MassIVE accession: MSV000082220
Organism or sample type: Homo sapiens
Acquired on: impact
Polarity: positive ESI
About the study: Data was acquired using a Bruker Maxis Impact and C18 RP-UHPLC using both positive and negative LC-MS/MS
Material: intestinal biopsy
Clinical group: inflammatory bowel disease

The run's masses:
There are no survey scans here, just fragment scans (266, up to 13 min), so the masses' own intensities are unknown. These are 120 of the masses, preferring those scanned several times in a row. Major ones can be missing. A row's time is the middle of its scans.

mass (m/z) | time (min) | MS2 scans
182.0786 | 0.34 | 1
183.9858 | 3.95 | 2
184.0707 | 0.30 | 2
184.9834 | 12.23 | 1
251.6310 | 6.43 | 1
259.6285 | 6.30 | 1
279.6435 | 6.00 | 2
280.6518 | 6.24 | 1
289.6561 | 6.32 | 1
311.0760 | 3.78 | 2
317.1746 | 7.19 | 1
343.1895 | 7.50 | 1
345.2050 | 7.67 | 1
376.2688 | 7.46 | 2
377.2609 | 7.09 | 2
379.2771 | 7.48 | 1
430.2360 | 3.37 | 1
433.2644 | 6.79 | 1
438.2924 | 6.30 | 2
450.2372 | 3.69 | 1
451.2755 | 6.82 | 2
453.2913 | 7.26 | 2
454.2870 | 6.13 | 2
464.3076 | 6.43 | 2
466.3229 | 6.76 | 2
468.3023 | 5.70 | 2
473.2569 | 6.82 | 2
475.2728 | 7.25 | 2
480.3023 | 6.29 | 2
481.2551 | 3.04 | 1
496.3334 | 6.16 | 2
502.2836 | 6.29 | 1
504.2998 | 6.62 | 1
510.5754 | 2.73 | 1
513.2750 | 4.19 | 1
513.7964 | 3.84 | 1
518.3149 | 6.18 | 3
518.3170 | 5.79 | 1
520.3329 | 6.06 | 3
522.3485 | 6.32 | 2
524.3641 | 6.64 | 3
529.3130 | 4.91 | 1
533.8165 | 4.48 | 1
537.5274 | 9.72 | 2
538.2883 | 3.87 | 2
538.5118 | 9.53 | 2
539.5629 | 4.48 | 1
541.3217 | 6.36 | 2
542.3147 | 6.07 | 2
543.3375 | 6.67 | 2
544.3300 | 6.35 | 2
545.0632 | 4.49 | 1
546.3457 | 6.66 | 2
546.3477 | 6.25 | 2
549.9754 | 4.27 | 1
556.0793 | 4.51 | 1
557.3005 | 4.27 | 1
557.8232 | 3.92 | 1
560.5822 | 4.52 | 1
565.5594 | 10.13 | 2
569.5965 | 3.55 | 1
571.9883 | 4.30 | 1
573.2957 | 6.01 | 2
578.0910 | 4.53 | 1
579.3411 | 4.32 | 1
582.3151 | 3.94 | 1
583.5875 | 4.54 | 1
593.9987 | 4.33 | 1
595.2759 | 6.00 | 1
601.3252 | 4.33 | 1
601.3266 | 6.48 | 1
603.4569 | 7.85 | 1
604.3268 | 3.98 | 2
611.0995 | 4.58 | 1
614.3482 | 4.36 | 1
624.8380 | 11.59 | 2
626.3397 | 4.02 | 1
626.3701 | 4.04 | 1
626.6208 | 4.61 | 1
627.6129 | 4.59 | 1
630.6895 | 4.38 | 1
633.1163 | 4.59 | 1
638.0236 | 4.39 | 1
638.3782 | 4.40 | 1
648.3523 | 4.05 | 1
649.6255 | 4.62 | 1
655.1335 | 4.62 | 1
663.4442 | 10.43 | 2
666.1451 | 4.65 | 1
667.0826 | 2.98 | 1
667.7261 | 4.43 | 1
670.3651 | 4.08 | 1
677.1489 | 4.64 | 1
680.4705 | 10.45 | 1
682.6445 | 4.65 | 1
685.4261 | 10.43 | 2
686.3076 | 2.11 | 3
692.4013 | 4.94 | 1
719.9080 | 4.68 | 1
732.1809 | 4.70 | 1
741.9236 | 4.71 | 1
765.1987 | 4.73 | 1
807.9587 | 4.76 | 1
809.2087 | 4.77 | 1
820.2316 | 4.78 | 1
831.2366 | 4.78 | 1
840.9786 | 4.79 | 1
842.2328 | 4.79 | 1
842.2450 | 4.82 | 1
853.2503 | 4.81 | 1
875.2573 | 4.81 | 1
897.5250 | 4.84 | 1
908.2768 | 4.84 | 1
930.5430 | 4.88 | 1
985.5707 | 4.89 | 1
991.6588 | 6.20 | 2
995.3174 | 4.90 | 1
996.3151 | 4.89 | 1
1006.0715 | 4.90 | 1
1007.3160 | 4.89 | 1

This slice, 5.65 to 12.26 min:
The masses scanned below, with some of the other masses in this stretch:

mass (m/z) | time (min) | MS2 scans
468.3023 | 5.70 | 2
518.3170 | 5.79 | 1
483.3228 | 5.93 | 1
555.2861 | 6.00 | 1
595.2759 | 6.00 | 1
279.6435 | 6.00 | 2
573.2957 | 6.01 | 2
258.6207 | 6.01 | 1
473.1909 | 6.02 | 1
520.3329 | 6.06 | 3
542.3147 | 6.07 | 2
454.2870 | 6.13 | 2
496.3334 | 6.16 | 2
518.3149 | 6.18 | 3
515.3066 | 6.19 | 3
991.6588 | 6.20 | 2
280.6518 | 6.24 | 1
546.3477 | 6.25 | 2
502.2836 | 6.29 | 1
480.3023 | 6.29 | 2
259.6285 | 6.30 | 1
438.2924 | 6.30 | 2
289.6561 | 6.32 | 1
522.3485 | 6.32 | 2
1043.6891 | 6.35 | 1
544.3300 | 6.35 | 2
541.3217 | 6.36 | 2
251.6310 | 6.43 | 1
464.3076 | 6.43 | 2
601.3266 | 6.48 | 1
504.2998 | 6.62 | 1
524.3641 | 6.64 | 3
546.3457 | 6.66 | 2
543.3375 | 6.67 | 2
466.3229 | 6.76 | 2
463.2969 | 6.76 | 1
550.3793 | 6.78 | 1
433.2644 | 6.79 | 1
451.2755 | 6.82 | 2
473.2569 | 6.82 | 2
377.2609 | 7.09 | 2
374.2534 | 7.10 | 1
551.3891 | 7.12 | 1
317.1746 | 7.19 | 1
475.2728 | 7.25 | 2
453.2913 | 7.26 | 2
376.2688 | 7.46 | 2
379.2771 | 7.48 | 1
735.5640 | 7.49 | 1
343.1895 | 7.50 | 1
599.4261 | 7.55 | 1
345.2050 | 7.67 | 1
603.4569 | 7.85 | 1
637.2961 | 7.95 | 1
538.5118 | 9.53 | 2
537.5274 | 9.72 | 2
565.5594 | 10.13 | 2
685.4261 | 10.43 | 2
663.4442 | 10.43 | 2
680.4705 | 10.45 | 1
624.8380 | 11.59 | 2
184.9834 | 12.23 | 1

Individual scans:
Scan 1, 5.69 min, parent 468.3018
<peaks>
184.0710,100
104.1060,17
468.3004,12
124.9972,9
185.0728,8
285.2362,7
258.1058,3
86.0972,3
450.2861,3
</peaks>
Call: The ion is C22H47NO7P+. Estimated probability 0.92. Likely class: Glycerophospholipids. A better scan would help confirm this.
Peak assignments:
  184.0710 = C5H15NO4P+
  104.1060 = C5H14NO+

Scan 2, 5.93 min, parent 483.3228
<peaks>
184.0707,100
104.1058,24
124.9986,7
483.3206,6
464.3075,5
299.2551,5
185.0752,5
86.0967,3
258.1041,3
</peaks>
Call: Small ions: 104.1058 C5H14NO+. Often a marker: 104.1058 (choline); isomers are possible. Ranked ion formulas (unconfirmed): C26H47N2O4S+, score 0.39.

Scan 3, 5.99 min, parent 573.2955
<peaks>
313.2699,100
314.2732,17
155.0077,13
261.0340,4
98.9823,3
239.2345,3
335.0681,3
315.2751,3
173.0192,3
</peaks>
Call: Likely the lipid LPI 16:0 (C25H49O12P, [M+H]+). Estimated probability 0.74.
Peak assignments:
  313.2699 = C19H37O3+

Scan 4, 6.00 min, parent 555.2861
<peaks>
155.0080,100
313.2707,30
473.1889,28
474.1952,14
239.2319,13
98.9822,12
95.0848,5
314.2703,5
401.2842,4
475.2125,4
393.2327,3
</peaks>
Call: Tentative composition C25H48O11P+. Much of the strong signal is not assigned to this ion.

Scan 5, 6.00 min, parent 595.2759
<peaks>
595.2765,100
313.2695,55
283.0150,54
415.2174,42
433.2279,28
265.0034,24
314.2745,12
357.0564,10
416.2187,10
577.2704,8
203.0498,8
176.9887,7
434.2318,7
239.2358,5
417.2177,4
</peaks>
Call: Appears at about the same time as scan 3, and the two masses fit one molecule, C25H49O12P, as [M+H]+ there and [M+Na]+ here. Likely the lipid LPI 16:0 (C25H49O12P, [M+Na]+).

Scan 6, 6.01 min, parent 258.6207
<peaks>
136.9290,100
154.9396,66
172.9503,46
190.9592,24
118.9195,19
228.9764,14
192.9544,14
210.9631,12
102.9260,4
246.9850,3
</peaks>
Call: Likely inorganic or metal-containing ion. Estimated probability 0.80.

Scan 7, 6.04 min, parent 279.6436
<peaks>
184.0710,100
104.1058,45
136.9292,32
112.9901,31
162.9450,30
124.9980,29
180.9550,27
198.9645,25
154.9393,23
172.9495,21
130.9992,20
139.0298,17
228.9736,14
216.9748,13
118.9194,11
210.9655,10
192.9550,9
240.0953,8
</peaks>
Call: Unknown.

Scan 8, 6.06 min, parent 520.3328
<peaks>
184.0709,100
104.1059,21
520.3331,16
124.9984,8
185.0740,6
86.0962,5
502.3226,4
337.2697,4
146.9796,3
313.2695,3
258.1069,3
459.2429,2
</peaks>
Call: Tentatively the lipid LPC 18:2 (C26H50NO7P, [M+H]+). Estimated probability 0.67.
Peak assignments:
  520.3331 = C26H51NO7P+ (precursor)
  184.0709 = C5H15NO4P+
  124.9984 = C2H6O4P+
  104.1059 = C5H14NO+
  86.0962 = C5H12N+

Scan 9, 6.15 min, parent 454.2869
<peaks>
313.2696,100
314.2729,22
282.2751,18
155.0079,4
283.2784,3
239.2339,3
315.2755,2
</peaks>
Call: The ion is C21H45NO7P+. Estimated probability 0.98. Likely class: Glycerophospholipids. A better scan would help confirm this.
Peak assignments:
  313.2696 = C19H37O3+

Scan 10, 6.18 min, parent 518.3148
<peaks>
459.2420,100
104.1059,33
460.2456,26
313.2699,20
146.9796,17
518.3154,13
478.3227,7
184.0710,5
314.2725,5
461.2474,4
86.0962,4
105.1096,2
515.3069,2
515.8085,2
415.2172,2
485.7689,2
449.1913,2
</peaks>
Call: Tentatively the lipid LPC 16:0 (C24H50NO7P, [M+Na]+). A better scan would help confirm this. Estimated probability 0.58.
Peak assignments:
  459.2420 = C21H41NaO7P+ (C3H9N lost)
  313.2699 = C19H37O3+
  104.1059 = C5H14NO+

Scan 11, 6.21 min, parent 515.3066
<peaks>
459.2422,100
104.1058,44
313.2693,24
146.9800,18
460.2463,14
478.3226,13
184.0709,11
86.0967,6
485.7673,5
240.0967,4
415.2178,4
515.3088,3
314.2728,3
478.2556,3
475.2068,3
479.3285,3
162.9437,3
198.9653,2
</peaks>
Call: Mass differences fit C4H8 to 459.2422. Small ions: 104.1058 C5H14NO+, 86.0967 C5H12N+. Often a marker: 104.1058 (choline); isomers are possible.

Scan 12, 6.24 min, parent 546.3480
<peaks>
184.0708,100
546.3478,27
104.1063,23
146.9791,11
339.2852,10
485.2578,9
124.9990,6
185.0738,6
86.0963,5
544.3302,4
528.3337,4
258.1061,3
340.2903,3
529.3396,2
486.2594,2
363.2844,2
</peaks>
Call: Likely the lipid LPC 20:3 (C28H52NO7P, [M+H]+). Estimated probability 0.72.
Peak assignments:
  339.2852 = C21H39O3+
  184.0708 = C5H15NO4P+
  124.9990 = C2H6O4P+
  104.1063 = C5H14NO+
  86.0963 = C5H12N+

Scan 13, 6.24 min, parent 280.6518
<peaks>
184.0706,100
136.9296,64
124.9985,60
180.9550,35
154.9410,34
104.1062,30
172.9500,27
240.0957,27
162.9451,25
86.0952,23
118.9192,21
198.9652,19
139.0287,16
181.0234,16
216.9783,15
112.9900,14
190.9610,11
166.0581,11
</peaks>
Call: Likely inorganic or metal-containing ion. A better scan would help confirm this. Estimated probability 0.73.

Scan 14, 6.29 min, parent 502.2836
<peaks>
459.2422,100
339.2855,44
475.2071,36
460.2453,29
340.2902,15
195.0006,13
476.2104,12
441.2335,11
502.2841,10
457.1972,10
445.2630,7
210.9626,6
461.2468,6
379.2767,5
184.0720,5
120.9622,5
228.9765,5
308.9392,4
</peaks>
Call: Tentative composition C23H46NNaO7P+. A better scan would help confirm this. Estimated probability 0.59.
Peak assignments:
  502.2841 = C23H46NNaO7P+ (precursor)
  459.2422 = C21H41NaO7P+ (C2H5N lost)
  445.2630 = C21H43NaO6P+ (C2H3NO lost)
  441.2335 = C21H39NaO6P+ (C2H7NO lost)

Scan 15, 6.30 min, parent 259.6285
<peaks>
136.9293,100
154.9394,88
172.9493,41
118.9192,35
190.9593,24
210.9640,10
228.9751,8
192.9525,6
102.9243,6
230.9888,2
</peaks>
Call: Likely inorganic or metal-containing ion. Estimated probability 0.80.

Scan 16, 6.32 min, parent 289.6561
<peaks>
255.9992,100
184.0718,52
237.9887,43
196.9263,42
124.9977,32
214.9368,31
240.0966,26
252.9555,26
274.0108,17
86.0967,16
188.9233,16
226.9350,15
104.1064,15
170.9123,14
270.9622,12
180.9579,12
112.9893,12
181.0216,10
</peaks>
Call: Small ions: 86.0967 C5H12N+.

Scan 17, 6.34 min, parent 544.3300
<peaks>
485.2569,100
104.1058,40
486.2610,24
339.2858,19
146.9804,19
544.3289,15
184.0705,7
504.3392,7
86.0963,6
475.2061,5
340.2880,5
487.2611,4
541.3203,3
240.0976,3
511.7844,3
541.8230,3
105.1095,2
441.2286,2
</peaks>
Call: The ion is C26H52NNaO7P+.

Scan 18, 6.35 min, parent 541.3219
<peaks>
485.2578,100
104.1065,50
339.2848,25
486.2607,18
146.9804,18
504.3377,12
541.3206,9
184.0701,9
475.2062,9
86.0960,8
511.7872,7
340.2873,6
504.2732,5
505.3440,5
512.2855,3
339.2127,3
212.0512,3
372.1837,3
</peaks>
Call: Mass differences fit C4H8 to 485.2578. Small ions: 104.1065 C5H14NO+, 86.0960 C5H12N+. Often a marker: 104.1065 (choline); isomers are possible.

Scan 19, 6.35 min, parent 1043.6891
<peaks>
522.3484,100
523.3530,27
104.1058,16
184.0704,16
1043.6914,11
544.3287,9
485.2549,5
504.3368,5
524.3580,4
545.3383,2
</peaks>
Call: The ion is C52H105N2O14P2+. Much of the strong signal is not assigned to this ion.

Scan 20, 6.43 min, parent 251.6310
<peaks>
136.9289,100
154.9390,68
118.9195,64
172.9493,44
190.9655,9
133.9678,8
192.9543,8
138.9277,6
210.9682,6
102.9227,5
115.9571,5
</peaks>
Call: Likely inorganic or metal-containing ion. Estimated probability 0.80.

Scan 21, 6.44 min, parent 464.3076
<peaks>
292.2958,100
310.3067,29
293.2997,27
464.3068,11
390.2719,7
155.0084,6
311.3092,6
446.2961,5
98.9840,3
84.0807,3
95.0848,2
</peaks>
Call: Tentatively the lipid LPE O-18:2 (C23H46NO6P, [M+H]+). A better scan would help confirm this. Estimated probability 0.53.
Peak assignments:
  390.2719 = C20H41NO4P+ (C3H6O2 lost)
  310.3067 = C20H40NO+
  292.2958 = C20H38N+
  155.0084 = C3H8O5P+

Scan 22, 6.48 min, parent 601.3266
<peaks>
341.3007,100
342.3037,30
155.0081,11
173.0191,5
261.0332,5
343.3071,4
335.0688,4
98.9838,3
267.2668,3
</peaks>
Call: Likely the lipid LPI 18:0 (C27H53O12P, [M+H]+). Estimated probability 0.80.
Peak assignments:
  341.3007 = C21H41O3+
  173.0191 = C3H10O6P+

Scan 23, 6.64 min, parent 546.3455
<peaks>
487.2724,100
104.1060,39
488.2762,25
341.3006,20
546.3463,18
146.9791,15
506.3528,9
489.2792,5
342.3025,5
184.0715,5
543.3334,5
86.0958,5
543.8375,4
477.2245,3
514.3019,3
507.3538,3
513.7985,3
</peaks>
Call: The ion is C26H54NNaO7P+. This ion alone may not settle the call.

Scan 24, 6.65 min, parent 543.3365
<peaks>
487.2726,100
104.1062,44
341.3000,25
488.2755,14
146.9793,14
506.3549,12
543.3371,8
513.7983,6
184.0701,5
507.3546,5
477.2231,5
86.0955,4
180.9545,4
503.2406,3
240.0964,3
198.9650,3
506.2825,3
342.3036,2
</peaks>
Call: Tentative composition C24H52N2O9P+. This ion alone may not settle the call. Estimated probability 0.58.
Peak assignments:
  543.3371 = C24H52N2O9P+ (precursor)
  487.2726 = C20H44N2O9P+ (C4H8 lost)
  180.9545 = C3H2O7P+
  104.1062 = C5H14NO+
  86.0955 = C5H12N+

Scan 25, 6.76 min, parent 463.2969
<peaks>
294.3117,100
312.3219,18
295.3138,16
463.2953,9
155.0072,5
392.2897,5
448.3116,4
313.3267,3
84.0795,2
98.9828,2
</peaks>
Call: Tentative composition C25H44NaO6+. A better scan would help confirm this.

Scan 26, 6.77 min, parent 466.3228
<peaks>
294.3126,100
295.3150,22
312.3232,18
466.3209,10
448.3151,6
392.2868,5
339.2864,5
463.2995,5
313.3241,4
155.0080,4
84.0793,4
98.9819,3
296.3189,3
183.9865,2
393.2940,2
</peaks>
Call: Likely the lipid LPE O-18:1 (C23H48NO6P, [M+H]+). A better scan would help confirm this. Estimated probability 0.83.
Peak assignments:
  448.3151 = C23H47NO5P+ (H2O lost)
  339.2864 = C21H39O3+
  312.3232 = C20H42NO+
  294.3126 = C20H40N+

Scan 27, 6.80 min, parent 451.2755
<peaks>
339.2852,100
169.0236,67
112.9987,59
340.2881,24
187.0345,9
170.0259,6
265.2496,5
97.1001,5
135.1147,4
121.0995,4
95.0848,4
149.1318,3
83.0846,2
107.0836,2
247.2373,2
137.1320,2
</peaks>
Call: Tentatively CCCCCCCCC=CCCCCCCCC(=O)OCC(O)COP(=O)(O)OC or a related isomer (C22H43O7P, [M+H]+). Estimated probability 0.63.
Peak assignments:
  339.2852 = C21H39O3+
  265.2496 = C18H33O+
  187.0345 = C4H12O6P+
  135.1147 = C10H15+
  112.9987 = CH6O4P+
  97.1001 = C7H13+

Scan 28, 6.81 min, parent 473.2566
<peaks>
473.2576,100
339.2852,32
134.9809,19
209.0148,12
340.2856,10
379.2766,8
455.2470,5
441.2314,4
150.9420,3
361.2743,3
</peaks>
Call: Elutes with scan 27, and the two masses fit one molecule, C22H43O7P, as [M+H]+ there and [M+Na]+ here. Tentatively CCCCCCCCC=CCCCCCCCC(=O)OCC(O)COP(=O)(O)OC or a related isomer (C22H43O7P, [M+Na]+). Estimated probability 0.57. Likely class: Glycerophospholipids.
Peak assignments:
  473.2576 = C22H43NaO7P+ (precursor)
  455.2470 = C22H41NaO6P+ (H2O lost)
  361.2743 = C21H38NaO3+
  150.9420 = C2O6P+
  134.9809 = CH5NaO4P+

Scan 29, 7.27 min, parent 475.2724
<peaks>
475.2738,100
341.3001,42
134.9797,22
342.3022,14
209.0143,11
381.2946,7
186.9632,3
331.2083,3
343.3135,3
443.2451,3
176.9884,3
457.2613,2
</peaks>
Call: Tentatively CCCCCCCCCCCCCCCCCC(=O)OCC(O)COP(=O)(O)OC or a related isomer (C22H45O7P, [M+Na]+). Estimated probability 0.60. Likely class: Glycerophospholipids.
Peak assignments:
  475.2738 = C22H45NaO7P+ (precursor)
  381.2946 = C21H42NaO4+ (CH3O3P lost)
  134.9797 = CH5NaO4P+

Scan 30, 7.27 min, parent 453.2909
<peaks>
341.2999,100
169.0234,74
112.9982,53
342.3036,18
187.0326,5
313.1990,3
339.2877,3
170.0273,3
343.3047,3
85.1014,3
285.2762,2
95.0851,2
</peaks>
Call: Appears at about the same time as scan 29, and the two masses fit one molecule, C22H45O7P, as [M+Na]+ there and [M+H]+ here. Tentatively CCCCCCCCCCCCCCCCCC(=O)OCC(O)COP(=O)(O)OC or a related isomer (C22H45O7P, [M+H]+). Estimated probability 0.52. Likely class: Glycerophospholipids. A better scan would help confirm this.
Peak assignments:
  112.9982 = CH6O4P+

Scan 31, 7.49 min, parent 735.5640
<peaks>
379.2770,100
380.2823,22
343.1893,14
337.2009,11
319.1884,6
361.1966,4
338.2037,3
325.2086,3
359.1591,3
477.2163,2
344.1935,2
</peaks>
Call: Ranked ion formulas (unconfirmed): C44H80O6P+, score 0.12.

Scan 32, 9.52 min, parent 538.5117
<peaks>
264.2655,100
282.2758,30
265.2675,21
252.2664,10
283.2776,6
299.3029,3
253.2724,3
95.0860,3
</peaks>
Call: Likely the lipid Cer 34:1;O2 (C34H67NO3, [M+H]+). A better scan would help confirm this. Estimated probability 0.71.
Peak assignments:
  282.2758 = C18H36NO+
  264.2655 = C18H34N+
  252.2664 = C17H34N+

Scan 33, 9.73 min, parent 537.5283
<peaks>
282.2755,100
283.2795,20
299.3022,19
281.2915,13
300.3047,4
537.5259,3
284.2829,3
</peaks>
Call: Tentatively N-[2-(hexadecanoylamino)ethyl]hexadecanamide, CCCCCCCCCCCCCCCC(=O)NCCNC(=O)CCCCCCCCCCCCCCC or a related isomer (C34H68N2O2, [M+H]+). Estimated probability 0.68. Likely class: Fatty Acyls.
Peak assignments:
  299.3022 = C18H39N2O+
  282.2755 = C18H36NO+
  281.2915 = C18H37N2+

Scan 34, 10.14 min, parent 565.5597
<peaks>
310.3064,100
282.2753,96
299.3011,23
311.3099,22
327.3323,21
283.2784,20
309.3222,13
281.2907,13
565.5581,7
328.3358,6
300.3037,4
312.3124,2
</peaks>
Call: Likely N-[2-(hexadecanoylamino)ethyl]octadecanamide, CCCCCCCCCCCCCCCCCC(=O)NCCNC(=O)CCCCCCCCCCCCCCC or a close isomer (C36H72N2O2, [M+H]+). Estimated probability 0.73.
Peak assignments:
  310.3064 = C20H40NO+
  309.3222 = C20H41N2+
  282.2753 = C18H36NO+

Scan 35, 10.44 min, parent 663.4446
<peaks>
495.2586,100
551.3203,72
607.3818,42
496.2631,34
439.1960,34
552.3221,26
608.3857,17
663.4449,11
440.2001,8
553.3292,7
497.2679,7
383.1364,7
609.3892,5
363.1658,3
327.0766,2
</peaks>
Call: Tentative composition C42H64O4P+. This ion alone may not settle the call. Much of the strong signal is not assigned to this ion.

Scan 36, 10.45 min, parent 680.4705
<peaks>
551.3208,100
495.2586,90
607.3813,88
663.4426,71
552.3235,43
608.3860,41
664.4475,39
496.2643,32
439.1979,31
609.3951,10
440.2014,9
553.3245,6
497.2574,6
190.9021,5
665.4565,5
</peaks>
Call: Tentative composition C42H67NO4P+. Estimated probability 0.63.
Peak assignments:
  664.4475 = C41H63NO4P+ (CH4 lost)
  551.3208 = C34H48O4P+
  439.1979 = C26H32O4P+

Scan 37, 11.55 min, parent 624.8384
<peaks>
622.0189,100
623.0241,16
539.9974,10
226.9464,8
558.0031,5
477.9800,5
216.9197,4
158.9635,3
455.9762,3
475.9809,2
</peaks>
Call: Likely inorganic or metal-containing ion. Estimated probability 0.80.

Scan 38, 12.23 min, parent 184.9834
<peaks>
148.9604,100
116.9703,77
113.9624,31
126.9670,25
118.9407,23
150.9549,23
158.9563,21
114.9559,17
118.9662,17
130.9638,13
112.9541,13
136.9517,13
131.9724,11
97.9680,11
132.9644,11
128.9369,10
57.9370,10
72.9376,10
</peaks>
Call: Likely inorganic or metal-containing ion. Estimated probability 0.80.

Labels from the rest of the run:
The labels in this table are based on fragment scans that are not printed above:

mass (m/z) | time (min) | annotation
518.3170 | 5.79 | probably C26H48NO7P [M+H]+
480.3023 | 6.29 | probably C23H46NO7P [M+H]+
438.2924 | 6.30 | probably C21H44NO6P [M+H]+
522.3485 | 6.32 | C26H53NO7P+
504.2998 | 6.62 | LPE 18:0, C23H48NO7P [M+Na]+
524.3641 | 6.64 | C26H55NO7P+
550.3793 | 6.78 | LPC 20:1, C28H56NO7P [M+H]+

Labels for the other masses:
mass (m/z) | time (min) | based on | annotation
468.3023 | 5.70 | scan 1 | probably C22H47NO7P+
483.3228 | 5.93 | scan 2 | unassigned
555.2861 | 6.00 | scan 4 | tentatively C25H48O11P+ (the spectrum may be mixed)
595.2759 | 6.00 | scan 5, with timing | probably [M+Na]+ of the molecule that gives 573.2957 (likely LPI 16:0)
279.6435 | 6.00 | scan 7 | unassigned
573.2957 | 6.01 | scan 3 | likely LPI 16:0, C25H49O12P [M+H]+
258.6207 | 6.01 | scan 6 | probably an inorganic or metal-containing ion
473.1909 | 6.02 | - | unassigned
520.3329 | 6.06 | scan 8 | tentatively LPC 18:2, C26H50NO7P [M+H]+
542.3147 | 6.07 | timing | probably [M+Na]+ of the molecule that gives 520.3329 (tentatively LPC 18:2)
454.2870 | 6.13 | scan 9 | probably C21H45NO7P+
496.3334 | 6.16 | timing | probably [M+H]+ of the molecule that gives 518.3149 (tentatively LPC 16:0)
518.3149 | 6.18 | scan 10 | tentatively LPC 16:0, C24H50NO7P [M+Na]+
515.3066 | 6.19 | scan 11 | unassigned
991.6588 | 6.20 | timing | probably [2M+H]+ of the molecule that gives 518.3149 (tentatively LPC 16:0)
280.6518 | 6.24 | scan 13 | probably an inorganic or metal-containing ion
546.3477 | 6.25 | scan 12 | likely LPC 20:3, C28H52NO7P [M+H]+
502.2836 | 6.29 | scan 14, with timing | probably [M+Na]+ of the molecule that gives 480.3023 (C23H46NO7P)
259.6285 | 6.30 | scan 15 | probably an inorganic or metal-containing ion
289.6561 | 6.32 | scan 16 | unassigned
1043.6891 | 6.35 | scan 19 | probably C52H105N2O14P2+ (the spectrum may be mixed)
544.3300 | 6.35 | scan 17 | probably C26H52NNaO7P+
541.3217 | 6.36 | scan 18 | unassigned
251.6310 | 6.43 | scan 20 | probably an inorganic or metal-containing ion
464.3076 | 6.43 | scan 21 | tentatively LPE O-18:2, C23H46NO6P [M+H]+
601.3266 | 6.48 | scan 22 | likely LPI 18:0, C27H53O12P [M+H]+
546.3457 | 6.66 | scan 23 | probably C26H54NNaO7P+
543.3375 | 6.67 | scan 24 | tentatively C24H52N2O9P+
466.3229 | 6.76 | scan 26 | likely LPE O-18:1, C23H48NO6P [M+H]+
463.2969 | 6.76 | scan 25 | tentatively C25H44NaO6+
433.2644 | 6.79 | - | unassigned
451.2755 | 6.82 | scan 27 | tentatively CCCCCCCCC=CCCCCCCCC(=O)OCC(O)COP(=O)(O)OC or an isomer, C22H43O7P [M+H]+
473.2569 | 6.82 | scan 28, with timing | probably [M+Na]+ of the molecule that gives 451.2755 (tentatively CCCCCCCCC=CCCCCCCCC(=O)OCC(O)COP(=O)(O)OC or an isomer)
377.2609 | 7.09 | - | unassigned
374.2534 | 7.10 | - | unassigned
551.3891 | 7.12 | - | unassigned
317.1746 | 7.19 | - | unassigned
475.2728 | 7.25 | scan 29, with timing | probably [M+Na]+ of the molecule that gives 453.2913 (tentatively CCCCCCCCCCCCCCCCCC(=O)OCC(O)COP(=O)(O)OC or an isomer)
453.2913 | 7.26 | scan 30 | tentatively CCCCCCCCCCCCCCCCCC(=O)OCC(O)COP(=O)(O)OC or an isomer, C22H45O7P [M+H]+
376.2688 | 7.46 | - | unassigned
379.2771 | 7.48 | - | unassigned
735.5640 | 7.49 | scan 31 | unassigned
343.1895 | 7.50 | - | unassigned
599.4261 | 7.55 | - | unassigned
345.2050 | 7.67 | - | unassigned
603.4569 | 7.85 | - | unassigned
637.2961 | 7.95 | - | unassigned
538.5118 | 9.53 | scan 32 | likely Cer 34:1;O2, C34H67NO3 [M+H]+
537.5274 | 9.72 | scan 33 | tentatively N-[2-(hexadecanoylamino)ethyl]hexadecanamide or an isomer, C34H68N2O2 [M+H]+, usually a lab contaminant
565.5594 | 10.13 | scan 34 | likely N-[2-(hexadecanoylamino)ethyl]octadecanamide or an isomer, C36H72N2O2 [M+H]+, usually a lab contaminant
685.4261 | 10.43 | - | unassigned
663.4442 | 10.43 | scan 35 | tentatively C42H64O4P+ (the spectrum may be mixed)
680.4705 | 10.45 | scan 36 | tentatively C42H67NO4P+
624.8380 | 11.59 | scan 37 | probably an inorganic or metal-containing ion
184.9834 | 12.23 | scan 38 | probably an inorganic or metal-containing ion

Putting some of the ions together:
- At 6.01 min, 2 masses probably come from one molecule, likely LPI 16:0 (C25H49O12P): 573.2957 [M+H]+ and 595.2759 [M+Na]+.
- At 6.06 min, 2 masses probably come from one molecule, tentatively LPC 18:2 (C26H50NO7P): 520.3329 [M+H]+ and 542.3147 [M+Na]+.
- At 6.18 min, 3 masses probably come from one molecule, tentatively LPC 16:0 (C24H50NO7P): 518.3149 [M+Na]+, 496.3334 [M+H]+ and 991.6588 [2M+H]+.
- At 6.29 min, 2 masses probably come from one molecule, C23H46NO7P: 480.3023 [M+H]+ and 502.2836 [M+Na]+.
- At 6.82 min, 2 masses probably come from one molecule, tentatively CCCCCCCCC=CCCCCCCCC(=O)OCC(O)COP(=O)(O)OC or an isomer (C22H43O7P): 451.2755 [M+H]+ and 473.2569 [M+Na]+.
- At 7.26 min, 2 masses probably come from one molecule, tentatively CCCCCCCCCCCCCCCCCC(=O)OCC(O)COP(=O)(O)OC or an isomer (C22H45O7P): 453.2913 [M+H]+ and 475.2728 [M+Na]+.